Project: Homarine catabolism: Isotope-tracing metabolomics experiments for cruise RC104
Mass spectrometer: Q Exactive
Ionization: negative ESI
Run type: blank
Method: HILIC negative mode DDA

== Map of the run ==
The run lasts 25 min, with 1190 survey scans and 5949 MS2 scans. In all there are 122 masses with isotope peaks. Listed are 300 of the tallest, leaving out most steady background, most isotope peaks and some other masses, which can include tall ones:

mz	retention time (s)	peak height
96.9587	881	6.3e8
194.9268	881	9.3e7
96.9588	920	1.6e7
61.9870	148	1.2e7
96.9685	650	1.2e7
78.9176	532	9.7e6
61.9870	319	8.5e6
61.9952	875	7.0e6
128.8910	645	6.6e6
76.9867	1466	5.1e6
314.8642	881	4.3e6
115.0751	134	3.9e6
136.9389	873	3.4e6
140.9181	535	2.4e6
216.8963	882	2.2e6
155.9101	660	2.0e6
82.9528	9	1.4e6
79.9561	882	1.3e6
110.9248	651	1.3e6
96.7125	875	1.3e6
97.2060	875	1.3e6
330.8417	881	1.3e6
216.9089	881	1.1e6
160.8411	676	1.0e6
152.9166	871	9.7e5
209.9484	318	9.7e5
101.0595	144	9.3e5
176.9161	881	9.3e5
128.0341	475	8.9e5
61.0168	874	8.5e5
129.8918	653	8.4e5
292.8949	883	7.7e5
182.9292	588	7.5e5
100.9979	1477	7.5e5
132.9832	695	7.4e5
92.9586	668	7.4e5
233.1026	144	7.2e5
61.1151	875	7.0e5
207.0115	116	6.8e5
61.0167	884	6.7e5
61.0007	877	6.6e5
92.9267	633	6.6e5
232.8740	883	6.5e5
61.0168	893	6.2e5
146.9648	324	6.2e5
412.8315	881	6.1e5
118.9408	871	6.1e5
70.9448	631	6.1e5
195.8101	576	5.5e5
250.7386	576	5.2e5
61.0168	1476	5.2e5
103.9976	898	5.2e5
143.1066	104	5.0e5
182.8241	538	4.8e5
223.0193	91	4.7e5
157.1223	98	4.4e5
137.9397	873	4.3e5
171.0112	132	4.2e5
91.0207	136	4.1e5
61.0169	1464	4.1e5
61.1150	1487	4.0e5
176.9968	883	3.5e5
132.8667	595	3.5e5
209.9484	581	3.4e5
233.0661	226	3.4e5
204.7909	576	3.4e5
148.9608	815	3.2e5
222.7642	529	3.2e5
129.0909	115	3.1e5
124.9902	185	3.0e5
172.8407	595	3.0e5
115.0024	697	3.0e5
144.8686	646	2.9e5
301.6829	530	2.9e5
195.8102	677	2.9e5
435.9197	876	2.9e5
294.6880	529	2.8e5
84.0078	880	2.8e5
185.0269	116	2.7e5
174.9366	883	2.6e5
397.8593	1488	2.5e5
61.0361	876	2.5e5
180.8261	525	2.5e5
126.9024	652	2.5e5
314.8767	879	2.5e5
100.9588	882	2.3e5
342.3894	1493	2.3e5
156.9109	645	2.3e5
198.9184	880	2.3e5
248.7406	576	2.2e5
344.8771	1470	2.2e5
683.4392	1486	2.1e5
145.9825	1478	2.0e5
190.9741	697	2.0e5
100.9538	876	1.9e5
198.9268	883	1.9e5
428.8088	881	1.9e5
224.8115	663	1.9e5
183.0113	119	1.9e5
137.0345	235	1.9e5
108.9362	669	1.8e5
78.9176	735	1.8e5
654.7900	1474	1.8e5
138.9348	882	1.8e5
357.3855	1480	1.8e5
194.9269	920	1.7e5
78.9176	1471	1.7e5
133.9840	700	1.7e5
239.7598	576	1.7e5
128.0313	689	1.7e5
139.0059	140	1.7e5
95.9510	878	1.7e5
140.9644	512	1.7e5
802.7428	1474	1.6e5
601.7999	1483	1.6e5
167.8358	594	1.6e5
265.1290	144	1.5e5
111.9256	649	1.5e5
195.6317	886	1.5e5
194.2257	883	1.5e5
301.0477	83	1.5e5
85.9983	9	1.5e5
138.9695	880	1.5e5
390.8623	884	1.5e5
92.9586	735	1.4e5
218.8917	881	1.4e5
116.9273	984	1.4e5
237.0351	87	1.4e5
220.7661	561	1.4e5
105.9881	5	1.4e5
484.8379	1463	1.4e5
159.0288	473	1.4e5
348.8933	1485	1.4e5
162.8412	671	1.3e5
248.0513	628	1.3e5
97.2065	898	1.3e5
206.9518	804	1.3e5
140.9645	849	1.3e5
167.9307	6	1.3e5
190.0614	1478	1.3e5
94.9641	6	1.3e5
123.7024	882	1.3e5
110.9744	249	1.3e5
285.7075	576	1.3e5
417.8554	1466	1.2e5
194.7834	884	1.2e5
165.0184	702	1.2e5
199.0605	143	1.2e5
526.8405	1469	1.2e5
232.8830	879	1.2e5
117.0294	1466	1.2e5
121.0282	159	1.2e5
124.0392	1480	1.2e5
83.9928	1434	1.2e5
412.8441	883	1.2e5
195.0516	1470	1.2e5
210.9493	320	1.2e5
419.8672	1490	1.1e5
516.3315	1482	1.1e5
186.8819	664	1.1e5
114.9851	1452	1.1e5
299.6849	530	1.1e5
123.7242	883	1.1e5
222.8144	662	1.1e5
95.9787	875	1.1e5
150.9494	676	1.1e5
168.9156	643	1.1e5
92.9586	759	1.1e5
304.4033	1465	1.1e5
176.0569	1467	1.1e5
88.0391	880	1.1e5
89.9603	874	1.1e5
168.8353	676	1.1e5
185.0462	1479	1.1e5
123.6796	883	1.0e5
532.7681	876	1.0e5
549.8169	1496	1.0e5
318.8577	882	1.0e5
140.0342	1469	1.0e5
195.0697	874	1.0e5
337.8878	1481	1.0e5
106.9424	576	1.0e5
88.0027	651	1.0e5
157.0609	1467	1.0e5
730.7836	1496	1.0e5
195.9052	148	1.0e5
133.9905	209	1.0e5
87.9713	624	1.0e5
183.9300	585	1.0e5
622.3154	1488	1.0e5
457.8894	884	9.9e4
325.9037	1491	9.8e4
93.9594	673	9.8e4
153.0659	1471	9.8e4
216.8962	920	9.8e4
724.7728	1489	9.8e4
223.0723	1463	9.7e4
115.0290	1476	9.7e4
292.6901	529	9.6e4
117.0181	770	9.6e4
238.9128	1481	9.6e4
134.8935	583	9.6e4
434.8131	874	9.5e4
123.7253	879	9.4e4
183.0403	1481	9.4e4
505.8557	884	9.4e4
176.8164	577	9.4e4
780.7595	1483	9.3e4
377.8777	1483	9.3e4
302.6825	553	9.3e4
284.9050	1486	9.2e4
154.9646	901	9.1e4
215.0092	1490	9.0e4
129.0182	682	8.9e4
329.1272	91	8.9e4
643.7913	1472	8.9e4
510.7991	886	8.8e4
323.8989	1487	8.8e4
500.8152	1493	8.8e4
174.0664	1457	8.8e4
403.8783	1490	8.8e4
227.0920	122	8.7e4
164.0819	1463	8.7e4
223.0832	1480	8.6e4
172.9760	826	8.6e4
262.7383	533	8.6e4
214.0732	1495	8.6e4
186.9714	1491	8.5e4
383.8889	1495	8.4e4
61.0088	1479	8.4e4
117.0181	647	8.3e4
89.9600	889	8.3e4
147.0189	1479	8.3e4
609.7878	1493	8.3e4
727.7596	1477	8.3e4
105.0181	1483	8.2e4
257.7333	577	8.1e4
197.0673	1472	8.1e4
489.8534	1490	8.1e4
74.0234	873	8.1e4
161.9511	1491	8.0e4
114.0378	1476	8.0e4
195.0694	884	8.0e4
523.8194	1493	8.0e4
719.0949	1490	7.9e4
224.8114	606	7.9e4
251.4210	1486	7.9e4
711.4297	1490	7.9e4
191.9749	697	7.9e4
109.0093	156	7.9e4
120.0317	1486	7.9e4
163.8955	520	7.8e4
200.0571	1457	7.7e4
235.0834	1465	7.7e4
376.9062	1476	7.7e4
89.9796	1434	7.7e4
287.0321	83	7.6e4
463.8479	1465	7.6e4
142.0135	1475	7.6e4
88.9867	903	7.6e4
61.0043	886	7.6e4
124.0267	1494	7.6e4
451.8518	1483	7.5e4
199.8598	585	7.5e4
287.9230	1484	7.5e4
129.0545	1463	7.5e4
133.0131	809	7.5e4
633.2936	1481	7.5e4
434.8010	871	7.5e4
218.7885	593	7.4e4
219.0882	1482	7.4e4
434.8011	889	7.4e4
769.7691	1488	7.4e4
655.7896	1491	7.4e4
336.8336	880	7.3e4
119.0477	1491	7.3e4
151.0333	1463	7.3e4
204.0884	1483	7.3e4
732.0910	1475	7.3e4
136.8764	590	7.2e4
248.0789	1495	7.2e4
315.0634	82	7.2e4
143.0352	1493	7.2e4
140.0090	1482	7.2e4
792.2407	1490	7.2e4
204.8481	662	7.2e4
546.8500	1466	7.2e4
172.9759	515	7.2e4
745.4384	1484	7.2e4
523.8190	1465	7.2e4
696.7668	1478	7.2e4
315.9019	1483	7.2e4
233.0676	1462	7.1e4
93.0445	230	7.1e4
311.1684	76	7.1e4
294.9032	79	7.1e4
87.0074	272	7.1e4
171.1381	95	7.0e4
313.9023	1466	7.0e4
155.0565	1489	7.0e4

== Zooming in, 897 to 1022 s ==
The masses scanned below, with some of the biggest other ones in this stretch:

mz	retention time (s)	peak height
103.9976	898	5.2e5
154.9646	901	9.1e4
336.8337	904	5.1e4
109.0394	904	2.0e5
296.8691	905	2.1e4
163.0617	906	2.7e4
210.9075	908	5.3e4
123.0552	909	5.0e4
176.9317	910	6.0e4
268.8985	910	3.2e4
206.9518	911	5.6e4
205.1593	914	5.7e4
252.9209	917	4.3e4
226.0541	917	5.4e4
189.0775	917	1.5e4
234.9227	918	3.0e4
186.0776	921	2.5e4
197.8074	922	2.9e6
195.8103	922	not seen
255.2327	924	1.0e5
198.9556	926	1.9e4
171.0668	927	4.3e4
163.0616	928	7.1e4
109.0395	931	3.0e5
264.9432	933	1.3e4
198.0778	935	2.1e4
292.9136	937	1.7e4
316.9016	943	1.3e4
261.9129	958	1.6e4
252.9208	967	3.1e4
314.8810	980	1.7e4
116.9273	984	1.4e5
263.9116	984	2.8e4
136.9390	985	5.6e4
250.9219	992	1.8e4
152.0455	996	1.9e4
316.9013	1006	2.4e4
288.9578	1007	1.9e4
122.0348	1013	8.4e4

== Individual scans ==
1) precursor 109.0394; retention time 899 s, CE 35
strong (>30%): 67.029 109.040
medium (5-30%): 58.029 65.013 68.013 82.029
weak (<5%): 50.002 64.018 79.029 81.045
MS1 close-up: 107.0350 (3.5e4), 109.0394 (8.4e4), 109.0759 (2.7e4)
Losses from the precursor: HCN to 82.029, C2H2O to 67.029.

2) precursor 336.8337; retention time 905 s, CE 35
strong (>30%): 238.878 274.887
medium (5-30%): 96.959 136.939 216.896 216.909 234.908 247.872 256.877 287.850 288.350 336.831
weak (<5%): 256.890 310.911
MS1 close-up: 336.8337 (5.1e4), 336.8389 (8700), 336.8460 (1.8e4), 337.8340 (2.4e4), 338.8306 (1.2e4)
Reads as inorganic or metal-containing ion. Estimated probability 0.80.

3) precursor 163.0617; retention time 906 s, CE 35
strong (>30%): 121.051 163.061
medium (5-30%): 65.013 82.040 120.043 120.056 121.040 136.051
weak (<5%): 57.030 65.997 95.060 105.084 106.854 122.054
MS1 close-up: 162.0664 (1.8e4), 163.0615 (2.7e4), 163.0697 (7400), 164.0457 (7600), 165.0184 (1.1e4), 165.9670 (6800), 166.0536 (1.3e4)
The ion is C7H7N4O-. This scan alone may not settle the call.

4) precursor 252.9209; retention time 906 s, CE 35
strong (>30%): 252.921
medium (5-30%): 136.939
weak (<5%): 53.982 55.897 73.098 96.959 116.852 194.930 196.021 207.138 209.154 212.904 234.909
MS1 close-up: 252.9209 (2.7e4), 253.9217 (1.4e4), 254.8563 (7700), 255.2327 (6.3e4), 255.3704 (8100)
Reads as inorganic or metal-containing ion. Estimated probability 0.80.

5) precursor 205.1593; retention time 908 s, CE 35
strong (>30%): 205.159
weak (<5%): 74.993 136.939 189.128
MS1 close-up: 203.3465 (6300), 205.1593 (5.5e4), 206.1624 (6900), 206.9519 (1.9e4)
Tentative composition C14H21O-.

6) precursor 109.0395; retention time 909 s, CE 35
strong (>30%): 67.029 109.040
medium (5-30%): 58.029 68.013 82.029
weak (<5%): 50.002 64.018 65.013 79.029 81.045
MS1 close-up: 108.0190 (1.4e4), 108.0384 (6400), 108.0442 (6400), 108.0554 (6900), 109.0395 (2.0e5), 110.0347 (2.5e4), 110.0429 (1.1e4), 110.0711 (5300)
Losses from the precursor: HCN to 82.029, C2H2O to 67.029.

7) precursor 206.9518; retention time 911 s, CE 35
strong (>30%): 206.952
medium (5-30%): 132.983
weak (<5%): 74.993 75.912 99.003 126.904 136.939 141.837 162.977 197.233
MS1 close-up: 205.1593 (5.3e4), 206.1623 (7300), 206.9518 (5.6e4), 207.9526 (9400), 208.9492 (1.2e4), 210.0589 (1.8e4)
Reads as inorganic or metal-containing ion. This scan alone may not settle the call. Estimated probability 0.78.

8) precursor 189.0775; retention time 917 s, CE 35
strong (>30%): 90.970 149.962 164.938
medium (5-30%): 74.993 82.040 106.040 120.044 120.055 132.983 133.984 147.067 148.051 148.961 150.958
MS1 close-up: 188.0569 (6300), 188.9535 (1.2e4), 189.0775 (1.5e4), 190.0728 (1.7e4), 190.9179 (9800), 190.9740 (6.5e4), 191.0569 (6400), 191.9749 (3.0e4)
Losses from the precursor: C2H2O to 147.067. By mass alone: 147.067 C6H11O4-.

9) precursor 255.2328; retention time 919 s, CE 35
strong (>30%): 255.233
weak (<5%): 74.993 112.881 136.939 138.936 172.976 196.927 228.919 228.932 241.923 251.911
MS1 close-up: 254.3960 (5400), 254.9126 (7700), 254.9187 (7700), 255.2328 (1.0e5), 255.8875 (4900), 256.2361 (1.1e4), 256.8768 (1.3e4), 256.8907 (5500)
Tentative composition C16H31O2-. This scan alone may not settle the call.

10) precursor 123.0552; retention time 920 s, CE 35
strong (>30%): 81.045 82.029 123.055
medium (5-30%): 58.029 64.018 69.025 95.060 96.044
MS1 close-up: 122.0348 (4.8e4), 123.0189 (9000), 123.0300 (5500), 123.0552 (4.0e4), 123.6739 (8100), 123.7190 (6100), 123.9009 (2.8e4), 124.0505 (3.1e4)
Losses from the precursor: HCN to 96.044, CO to 95.060, C2H2O to 81.045, 3 H2O to 69.025.

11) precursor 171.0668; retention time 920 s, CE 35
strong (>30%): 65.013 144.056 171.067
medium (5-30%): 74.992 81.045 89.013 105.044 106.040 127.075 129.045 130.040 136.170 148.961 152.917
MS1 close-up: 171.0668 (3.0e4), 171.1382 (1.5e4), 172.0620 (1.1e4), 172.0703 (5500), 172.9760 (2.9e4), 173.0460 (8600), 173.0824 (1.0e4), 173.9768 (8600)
Tentative composition C9H7N4-. May be an in-source fragment.

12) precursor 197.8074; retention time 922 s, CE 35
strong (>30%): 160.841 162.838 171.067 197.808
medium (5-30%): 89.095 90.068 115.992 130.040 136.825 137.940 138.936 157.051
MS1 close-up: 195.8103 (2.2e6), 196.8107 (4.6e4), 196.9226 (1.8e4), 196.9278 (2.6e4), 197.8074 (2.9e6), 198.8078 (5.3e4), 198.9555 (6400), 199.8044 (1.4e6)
Unassigned.

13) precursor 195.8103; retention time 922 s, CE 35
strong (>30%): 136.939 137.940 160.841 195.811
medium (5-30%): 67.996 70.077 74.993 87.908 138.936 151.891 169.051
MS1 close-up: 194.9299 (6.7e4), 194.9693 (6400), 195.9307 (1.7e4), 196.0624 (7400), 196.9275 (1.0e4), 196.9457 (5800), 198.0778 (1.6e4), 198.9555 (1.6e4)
Reads as inorganic or metal-containing ion. Estimated probability 0.65.

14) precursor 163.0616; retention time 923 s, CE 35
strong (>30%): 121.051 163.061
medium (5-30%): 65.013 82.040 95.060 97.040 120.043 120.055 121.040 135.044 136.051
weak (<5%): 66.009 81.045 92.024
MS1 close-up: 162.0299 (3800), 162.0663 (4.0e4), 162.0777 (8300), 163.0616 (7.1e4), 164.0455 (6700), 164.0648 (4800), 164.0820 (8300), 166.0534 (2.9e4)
The ion is C7H7N4O-. This scan alone may not settle the call.

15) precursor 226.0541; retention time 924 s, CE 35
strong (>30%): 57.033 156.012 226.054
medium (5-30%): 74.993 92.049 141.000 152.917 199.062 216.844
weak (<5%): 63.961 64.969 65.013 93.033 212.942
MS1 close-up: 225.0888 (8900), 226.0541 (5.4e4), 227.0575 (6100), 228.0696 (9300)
Tentative composition C10H12NO3S-. The call may need more than this one scan.

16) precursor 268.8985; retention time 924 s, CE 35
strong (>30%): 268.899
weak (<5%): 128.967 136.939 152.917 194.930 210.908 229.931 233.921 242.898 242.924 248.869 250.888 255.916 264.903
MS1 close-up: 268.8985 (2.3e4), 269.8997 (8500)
Reads as inorganic or metal-containing ion. Estimated probability 0.80.

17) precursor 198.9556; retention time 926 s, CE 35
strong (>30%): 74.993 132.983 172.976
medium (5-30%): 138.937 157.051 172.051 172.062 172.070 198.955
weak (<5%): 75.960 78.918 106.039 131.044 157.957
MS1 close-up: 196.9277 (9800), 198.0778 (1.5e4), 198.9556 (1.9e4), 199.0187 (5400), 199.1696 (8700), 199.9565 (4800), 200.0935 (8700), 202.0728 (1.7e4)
Reads as inorganic or metal-containing ion. Estimated probability 0.80.

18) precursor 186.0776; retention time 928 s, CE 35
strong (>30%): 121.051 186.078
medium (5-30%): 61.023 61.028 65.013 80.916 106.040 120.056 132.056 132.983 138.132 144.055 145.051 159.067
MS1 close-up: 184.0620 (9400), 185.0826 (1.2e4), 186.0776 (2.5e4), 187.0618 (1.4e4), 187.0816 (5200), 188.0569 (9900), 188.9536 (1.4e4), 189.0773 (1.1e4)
The ion is C9H8N5-. This scan alone may not settle the call.

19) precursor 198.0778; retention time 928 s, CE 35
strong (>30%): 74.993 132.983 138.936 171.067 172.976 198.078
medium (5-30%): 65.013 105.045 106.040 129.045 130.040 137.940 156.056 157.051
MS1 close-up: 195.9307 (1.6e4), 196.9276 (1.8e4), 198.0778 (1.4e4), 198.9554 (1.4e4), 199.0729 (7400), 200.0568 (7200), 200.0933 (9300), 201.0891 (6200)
Losses from the precursor: HCN to 171.067. By mass alone: 171.067 C8H11O4-, 157.051 C7H9O4-.

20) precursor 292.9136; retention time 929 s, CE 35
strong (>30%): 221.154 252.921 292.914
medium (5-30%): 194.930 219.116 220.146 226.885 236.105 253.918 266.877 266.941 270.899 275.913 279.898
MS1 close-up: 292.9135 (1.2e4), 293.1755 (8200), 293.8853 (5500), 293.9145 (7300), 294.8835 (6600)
Reads as inorganic or metal-containing ion. Estimated probability 0.80.

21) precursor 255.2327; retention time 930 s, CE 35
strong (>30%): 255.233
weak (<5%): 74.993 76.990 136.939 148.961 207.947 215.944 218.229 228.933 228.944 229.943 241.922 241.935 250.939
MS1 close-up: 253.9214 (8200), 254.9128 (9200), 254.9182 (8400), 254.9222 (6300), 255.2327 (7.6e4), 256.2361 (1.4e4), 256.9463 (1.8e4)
Tentative composition C16H31O2-.

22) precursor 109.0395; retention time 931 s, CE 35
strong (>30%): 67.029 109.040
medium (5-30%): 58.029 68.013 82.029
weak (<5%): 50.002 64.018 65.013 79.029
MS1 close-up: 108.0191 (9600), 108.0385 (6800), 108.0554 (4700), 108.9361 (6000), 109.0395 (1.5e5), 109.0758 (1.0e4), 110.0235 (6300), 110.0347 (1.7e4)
Losses from the precursor: HCN to 82.029, C2H2O to 67.029.

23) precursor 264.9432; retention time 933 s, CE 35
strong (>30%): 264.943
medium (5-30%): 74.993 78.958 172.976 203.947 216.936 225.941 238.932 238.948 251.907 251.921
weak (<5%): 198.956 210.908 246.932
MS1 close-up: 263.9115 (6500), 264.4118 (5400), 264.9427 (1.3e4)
Reads as inorganic or metal-containing ion. Estimated probability 0.80.

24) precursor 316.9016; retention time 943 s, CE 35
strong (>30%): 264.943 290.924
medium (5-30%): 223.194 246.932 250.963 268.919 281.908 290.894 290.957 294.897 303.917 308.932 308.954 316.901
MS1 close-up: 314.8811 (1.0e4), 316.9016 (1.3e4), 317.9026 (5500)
Reads as inorganic or metal-containing ion. Estimated probability 0.80.

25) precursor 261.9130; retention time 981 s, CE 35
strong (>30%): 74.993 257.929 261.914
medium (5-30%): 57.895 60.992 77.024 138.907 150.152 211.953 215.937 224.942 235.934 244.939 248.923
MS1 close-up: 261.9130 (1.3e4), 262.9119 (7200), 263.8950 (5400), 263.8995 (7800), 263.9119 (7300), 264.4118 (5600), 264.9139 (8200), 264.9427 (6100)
Reads as inorganic or metal-containing ion. Estimated probability 0.80.

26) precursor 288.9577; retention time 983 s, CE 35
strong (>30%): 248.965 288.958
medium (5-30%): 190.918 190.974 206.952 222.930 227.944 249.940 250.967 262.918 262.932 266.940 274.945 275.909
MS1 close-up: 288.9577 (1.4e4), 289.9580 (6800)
Reads as inorganic or metal-containing ion. Estimated probability 0.80.

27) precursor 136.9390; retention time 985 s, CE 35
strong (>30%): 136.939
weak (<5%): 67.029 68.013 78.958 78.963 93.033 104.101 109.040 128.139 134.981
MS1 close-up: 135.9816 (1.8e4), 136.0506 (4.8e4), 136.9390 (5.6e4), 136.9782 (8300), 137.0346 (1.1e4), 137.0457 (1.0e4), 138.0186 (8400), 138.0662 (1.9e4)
Reads as inorganic or metal-containing ion. This scan alone may not settle the call. Estimated probability 0.78.

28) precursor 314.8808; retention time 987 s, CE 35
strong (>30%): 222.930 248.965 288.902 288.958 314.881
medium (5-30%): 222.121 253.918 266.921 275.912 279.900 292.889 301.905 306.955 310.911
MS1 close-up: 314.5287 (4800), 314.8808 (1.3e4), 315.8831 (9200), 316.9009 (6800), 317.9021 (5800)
Reads as inorganic or metal-containing ion. Estimated probability 0.80.

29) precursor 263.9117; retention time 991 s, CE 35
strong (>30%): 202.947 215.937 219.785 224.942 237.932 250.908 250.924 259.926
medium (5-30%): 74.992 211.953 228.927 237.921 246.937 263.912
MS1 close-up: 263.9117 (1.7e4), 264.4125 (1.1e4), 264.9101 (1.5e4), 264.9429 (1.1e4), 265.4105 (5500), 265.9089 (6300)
Reads as inorganic or metal-containing ion. Estimated probability 0.80.

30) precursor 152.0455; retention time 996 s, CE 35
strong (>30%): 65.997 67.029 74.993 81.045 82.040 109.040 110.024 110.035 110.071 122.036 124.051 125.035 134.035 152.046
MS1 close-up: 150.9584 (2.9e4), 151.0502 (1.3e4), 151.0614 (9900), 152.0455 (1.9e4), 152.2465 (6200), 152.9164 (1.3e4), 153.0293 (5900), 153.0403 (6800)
Losses from the precursor: H2O to 134.035, HCN to 125.035, C2H2O to 110.035, HNCO to 109.040. By mass alone: 122.036 C5H4N3O-.

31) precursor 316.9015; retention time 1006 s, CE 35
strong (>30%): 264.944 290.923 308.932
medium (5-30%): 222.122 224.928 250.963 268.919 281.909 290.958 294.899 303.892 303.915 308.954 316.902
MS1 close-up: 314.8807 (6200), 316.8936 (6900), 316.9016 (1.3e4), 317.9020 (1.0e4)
Reads as inorganic or metal-containing ion. Estimated probability 0.80.

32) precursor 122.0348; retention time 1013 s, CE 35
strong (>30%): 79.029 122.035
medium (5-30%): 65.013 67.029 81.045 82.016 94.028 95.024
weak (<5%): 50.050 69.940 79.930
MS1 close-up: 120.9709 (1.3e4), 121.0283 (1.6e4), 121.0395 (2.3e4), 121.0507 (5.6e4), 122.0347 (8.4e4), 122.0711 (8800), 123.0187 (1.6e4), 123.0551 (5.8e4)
Losses from the precursor: HCN to 95.024, HNCO to 79.029.

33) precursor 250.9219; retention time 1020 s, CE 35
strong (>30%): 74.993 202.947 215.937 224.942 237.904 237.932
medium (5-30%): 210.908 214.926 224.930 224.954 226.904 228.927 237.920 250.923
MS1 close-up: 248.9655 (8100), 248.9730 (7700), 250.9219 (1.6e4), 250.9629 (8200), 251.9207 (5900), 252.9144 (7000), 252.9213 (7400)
Reads as inorganic or metal-containing ion. Estimated probability 0.80.

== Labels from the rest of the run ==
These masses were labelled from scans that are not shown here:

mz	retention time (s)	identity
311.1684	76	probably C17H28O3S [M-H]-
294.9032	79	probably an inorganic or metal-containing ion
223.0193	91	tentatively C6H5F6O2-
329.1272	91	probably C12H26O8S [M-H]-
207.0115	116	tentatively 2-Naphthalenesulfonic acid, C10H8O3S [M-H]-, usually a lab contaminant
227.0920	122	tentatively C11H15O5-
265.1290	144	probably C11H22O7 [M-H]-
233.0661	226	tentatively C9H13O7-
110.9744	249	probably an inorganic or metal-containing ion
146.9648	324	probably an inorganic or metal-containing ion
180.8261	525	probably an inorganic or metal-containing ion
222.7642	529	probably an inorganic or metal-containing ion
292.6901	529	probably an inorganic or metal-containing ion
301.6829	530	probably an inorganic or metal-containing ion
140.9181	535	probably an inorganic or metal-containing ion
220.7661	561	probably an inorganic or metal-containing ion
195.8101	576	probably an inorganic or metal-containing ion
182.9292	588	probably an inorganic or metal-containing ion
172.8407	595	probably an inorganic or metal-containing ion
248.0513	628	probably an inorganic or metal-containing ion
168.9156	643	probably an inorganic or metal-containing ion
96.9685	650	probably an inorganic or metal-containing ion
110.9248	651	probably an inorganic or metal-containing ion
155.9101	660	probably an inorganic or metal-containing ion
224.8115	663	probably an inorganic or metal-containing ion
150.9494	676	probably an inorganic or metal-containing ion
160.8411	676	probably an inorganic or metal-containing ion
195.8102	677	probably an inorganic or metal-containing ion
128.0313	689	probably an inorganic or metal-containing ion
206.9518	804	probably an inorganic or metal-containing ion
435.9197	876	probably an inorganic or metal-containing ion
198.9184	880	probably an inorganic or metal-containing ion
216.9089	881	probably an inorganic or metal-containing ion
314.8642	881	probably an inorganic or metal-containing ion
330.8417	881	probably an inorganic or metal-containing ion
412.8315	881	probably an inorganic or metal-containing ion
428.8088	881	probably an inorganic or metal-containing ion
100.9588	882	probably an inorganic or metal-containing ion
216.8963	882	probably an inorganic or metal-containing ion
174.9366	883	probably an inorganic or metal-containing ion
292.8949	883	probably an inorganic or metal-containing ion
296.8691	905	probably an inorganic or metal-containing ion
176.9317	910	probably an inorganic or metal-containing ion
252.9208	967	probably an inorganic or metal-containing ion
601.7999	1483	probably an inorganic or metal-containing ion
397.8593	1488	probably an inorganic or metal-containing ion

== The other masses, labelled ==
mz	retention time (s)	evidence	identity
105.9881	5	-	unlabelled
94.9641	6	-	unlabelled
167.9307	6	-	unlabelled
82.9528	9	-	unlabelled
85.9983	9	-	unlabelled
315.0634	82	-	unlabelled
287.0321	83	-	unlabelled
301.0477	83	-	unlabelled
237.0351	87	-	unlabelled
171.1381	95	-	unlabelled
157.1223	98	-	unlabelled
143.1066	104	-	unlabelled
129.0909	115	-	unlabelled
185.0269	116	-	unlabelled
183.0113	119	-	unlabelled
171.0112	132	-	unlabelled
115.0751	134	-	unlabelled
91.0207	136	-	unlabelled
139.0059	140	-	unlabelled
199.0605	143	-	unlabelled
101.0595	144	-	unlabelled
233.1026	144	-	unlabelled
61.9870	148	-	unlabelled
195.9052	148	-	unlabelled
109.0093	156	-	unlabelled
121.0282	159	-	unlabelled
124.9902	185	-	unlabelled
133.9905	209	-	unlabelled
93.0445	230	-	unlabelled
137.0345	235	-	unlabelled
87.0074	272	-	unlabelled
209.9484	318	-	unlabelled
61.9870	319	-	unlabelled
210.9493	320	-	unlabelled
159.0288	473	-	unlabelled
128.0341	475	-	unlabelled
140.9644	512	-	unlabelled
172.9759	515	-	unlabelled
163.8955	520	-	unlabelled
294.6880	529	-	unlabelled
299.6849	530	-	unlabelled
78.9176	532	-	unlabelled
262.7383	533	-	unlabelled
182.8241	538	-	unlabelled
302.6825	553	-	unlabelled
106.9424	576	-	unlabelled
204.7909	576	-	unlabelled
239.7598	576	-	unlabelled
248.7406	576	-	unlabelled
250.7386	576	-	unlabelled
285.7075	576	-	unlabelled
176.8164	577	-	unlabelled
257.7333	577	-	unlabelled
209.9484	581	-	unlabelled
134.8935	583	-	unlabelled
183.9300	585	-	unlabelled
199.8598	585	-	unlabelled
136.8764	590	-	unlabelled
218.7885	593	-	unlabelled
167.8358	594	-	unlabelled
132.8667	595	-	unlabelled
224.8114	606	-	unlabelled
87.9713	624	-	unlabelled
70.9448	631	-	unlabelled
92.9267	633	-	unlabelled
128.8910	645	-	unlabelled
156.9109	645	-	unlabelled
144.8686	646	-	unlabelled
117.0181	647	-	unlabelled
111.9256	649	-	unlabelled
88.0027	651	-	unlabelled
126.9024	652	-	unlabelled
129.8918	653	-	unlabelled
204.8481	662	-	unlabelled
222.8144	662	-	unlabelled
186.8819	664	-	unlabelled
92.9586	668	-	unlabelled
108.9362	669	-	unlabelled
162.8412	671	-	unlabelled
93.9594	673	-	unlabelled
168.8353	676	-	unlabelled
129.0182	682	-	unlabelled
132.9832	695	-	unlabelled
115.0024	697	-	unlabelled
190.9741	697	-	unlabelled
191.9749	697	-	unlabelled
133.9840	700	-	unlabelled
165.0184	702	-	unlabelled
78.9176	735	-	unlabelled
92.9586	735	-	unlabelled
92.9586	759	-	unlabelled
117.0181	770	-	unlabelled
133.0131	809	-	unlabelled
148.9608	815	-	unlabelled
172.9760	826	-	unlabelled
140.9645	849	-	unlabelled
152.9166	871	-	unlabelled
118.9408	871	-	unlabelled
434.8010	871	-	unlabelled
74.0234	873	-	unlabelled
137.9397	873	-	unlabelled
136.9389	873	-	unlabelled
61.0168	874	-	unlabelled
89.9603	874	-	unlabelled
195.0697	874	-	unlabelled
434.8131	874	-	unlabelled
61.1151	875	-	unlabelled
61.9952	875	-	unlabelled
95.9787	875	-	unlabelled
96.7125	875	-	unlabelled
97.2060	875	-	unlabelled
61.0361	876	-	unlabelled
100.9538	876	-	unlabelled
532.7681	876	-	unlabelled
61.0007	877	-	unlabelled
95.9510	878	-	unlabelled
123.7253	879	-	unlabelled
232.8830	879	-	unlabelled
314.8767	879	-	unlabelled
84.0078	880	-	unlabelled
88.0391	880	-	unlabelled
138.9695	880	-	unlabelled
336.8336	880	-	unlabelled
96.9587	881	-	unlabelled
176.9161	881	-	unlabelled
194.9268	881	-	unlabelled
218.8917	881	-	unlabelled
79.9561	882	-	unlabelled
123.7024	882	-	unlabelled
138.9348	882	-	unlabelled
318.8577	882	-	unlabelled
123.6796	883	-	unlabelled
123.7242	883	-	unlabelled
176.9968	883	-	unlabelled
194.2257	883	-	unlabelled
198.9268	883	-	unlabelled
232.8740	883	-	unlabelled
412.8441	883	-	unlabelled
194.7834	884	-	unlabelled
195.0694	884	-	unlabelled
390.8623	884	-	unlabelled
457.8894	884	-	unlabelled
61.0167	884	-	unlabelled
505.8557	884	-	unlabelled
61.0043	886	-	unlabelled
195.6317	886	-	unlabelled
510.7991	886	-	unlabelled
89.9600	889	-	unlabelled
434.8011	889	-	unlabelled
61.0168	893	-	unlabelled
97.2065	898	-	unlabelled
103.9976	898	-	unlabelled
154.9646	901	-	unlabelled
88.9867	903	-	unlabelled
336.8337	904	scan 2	probably an inorganic or metal-containing ion
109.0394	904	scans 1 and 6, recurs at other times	unlabelled (perhaps background, or a peak's tail)
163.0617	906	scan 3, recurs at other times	probably C7H7N4O- (perhaps background, or a peak's tail)
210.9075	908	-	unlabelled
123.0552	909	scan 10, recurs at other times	unlabelled (perhaps background, or a peak's tail)
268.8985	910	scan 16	probably an inorganic or metal-containing ion
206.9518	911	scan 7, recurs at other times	probably an inorganic or metal-containing ion (perhaps background, or a peak's tail)
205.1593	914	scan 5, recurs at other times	tentatively C14H21O- (perhaps background, or a peak's tail)
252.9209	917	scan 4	probably an inorganic or metal-containing ion
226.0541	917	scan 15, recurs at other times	tentatively C10H12NO3S- (perhaps background, or a peak's tail)
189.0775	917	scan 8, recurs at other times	unlabelled (perhaps background, or a peak's tail)
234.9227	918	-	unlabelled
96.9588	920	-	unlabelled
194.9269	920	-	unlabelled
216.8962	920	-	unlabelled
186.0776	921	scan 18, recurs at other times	probably C9H8N5- (perhaps background, or a peak's tail)
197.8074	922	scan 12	unlabelled
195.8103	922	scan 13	probably an inorganic or metal-containing ion (not in the survey scan, so doubtful)
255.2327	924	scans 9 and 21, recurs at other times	tentatively C16H31O2- (perhaps background, or a peak's tail)
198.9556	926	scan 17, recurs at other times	probably an inorganic or metal-containing ion (perhaps background, or a peak's tail)
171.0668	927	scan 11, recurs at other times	tentatively C9H7N4- (perhaps background, or a peak's tail)
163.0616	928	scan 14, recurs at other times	probably C7H7N4O- (perhaps background, or a peak's tail)
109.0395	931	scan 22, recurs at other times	unlabelled (perhaps background, or a peak's tail)
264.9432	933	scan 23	probably an inorganic or metal-containing ion
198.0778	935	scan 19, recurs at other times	unlabelled (perhaps background, or a peak's tail)
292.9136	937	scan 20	probably an inorganic or metal-containing ion
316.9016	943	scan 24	probably an inorganic or metal-containing ion
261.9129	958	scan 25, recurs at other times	probably an inorganic or metal-containing ion (perhaps background, or a peak's tail)
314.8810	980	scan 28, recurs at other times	probably an inorganic or metal-containing ion (perhaps background, or a peak's tail)
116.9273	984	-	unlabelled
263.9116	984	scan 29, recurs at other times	probably an inorganic or metal-containing ion (perhaps background, or a peak's tail)
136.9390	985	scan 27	probably an inorganic or metal-containing ion
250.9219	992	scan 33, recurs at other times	probably an inorganic or metal-containing ion (perhaps background, or a peak's tail)
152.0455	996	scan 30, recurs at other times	unlabelled (perhaps background, or a peak's tail)
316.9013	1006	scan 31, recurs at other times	probably an inorganic or metal-containing ion (perhaps background, or a peak's tail)
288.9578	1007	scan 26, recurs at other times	probably an inorganic or metal-containing ion (perhaps background, or a peak's tail)
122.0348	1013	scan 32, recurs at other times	unlabelled (perhaps background, or a peak's tail)
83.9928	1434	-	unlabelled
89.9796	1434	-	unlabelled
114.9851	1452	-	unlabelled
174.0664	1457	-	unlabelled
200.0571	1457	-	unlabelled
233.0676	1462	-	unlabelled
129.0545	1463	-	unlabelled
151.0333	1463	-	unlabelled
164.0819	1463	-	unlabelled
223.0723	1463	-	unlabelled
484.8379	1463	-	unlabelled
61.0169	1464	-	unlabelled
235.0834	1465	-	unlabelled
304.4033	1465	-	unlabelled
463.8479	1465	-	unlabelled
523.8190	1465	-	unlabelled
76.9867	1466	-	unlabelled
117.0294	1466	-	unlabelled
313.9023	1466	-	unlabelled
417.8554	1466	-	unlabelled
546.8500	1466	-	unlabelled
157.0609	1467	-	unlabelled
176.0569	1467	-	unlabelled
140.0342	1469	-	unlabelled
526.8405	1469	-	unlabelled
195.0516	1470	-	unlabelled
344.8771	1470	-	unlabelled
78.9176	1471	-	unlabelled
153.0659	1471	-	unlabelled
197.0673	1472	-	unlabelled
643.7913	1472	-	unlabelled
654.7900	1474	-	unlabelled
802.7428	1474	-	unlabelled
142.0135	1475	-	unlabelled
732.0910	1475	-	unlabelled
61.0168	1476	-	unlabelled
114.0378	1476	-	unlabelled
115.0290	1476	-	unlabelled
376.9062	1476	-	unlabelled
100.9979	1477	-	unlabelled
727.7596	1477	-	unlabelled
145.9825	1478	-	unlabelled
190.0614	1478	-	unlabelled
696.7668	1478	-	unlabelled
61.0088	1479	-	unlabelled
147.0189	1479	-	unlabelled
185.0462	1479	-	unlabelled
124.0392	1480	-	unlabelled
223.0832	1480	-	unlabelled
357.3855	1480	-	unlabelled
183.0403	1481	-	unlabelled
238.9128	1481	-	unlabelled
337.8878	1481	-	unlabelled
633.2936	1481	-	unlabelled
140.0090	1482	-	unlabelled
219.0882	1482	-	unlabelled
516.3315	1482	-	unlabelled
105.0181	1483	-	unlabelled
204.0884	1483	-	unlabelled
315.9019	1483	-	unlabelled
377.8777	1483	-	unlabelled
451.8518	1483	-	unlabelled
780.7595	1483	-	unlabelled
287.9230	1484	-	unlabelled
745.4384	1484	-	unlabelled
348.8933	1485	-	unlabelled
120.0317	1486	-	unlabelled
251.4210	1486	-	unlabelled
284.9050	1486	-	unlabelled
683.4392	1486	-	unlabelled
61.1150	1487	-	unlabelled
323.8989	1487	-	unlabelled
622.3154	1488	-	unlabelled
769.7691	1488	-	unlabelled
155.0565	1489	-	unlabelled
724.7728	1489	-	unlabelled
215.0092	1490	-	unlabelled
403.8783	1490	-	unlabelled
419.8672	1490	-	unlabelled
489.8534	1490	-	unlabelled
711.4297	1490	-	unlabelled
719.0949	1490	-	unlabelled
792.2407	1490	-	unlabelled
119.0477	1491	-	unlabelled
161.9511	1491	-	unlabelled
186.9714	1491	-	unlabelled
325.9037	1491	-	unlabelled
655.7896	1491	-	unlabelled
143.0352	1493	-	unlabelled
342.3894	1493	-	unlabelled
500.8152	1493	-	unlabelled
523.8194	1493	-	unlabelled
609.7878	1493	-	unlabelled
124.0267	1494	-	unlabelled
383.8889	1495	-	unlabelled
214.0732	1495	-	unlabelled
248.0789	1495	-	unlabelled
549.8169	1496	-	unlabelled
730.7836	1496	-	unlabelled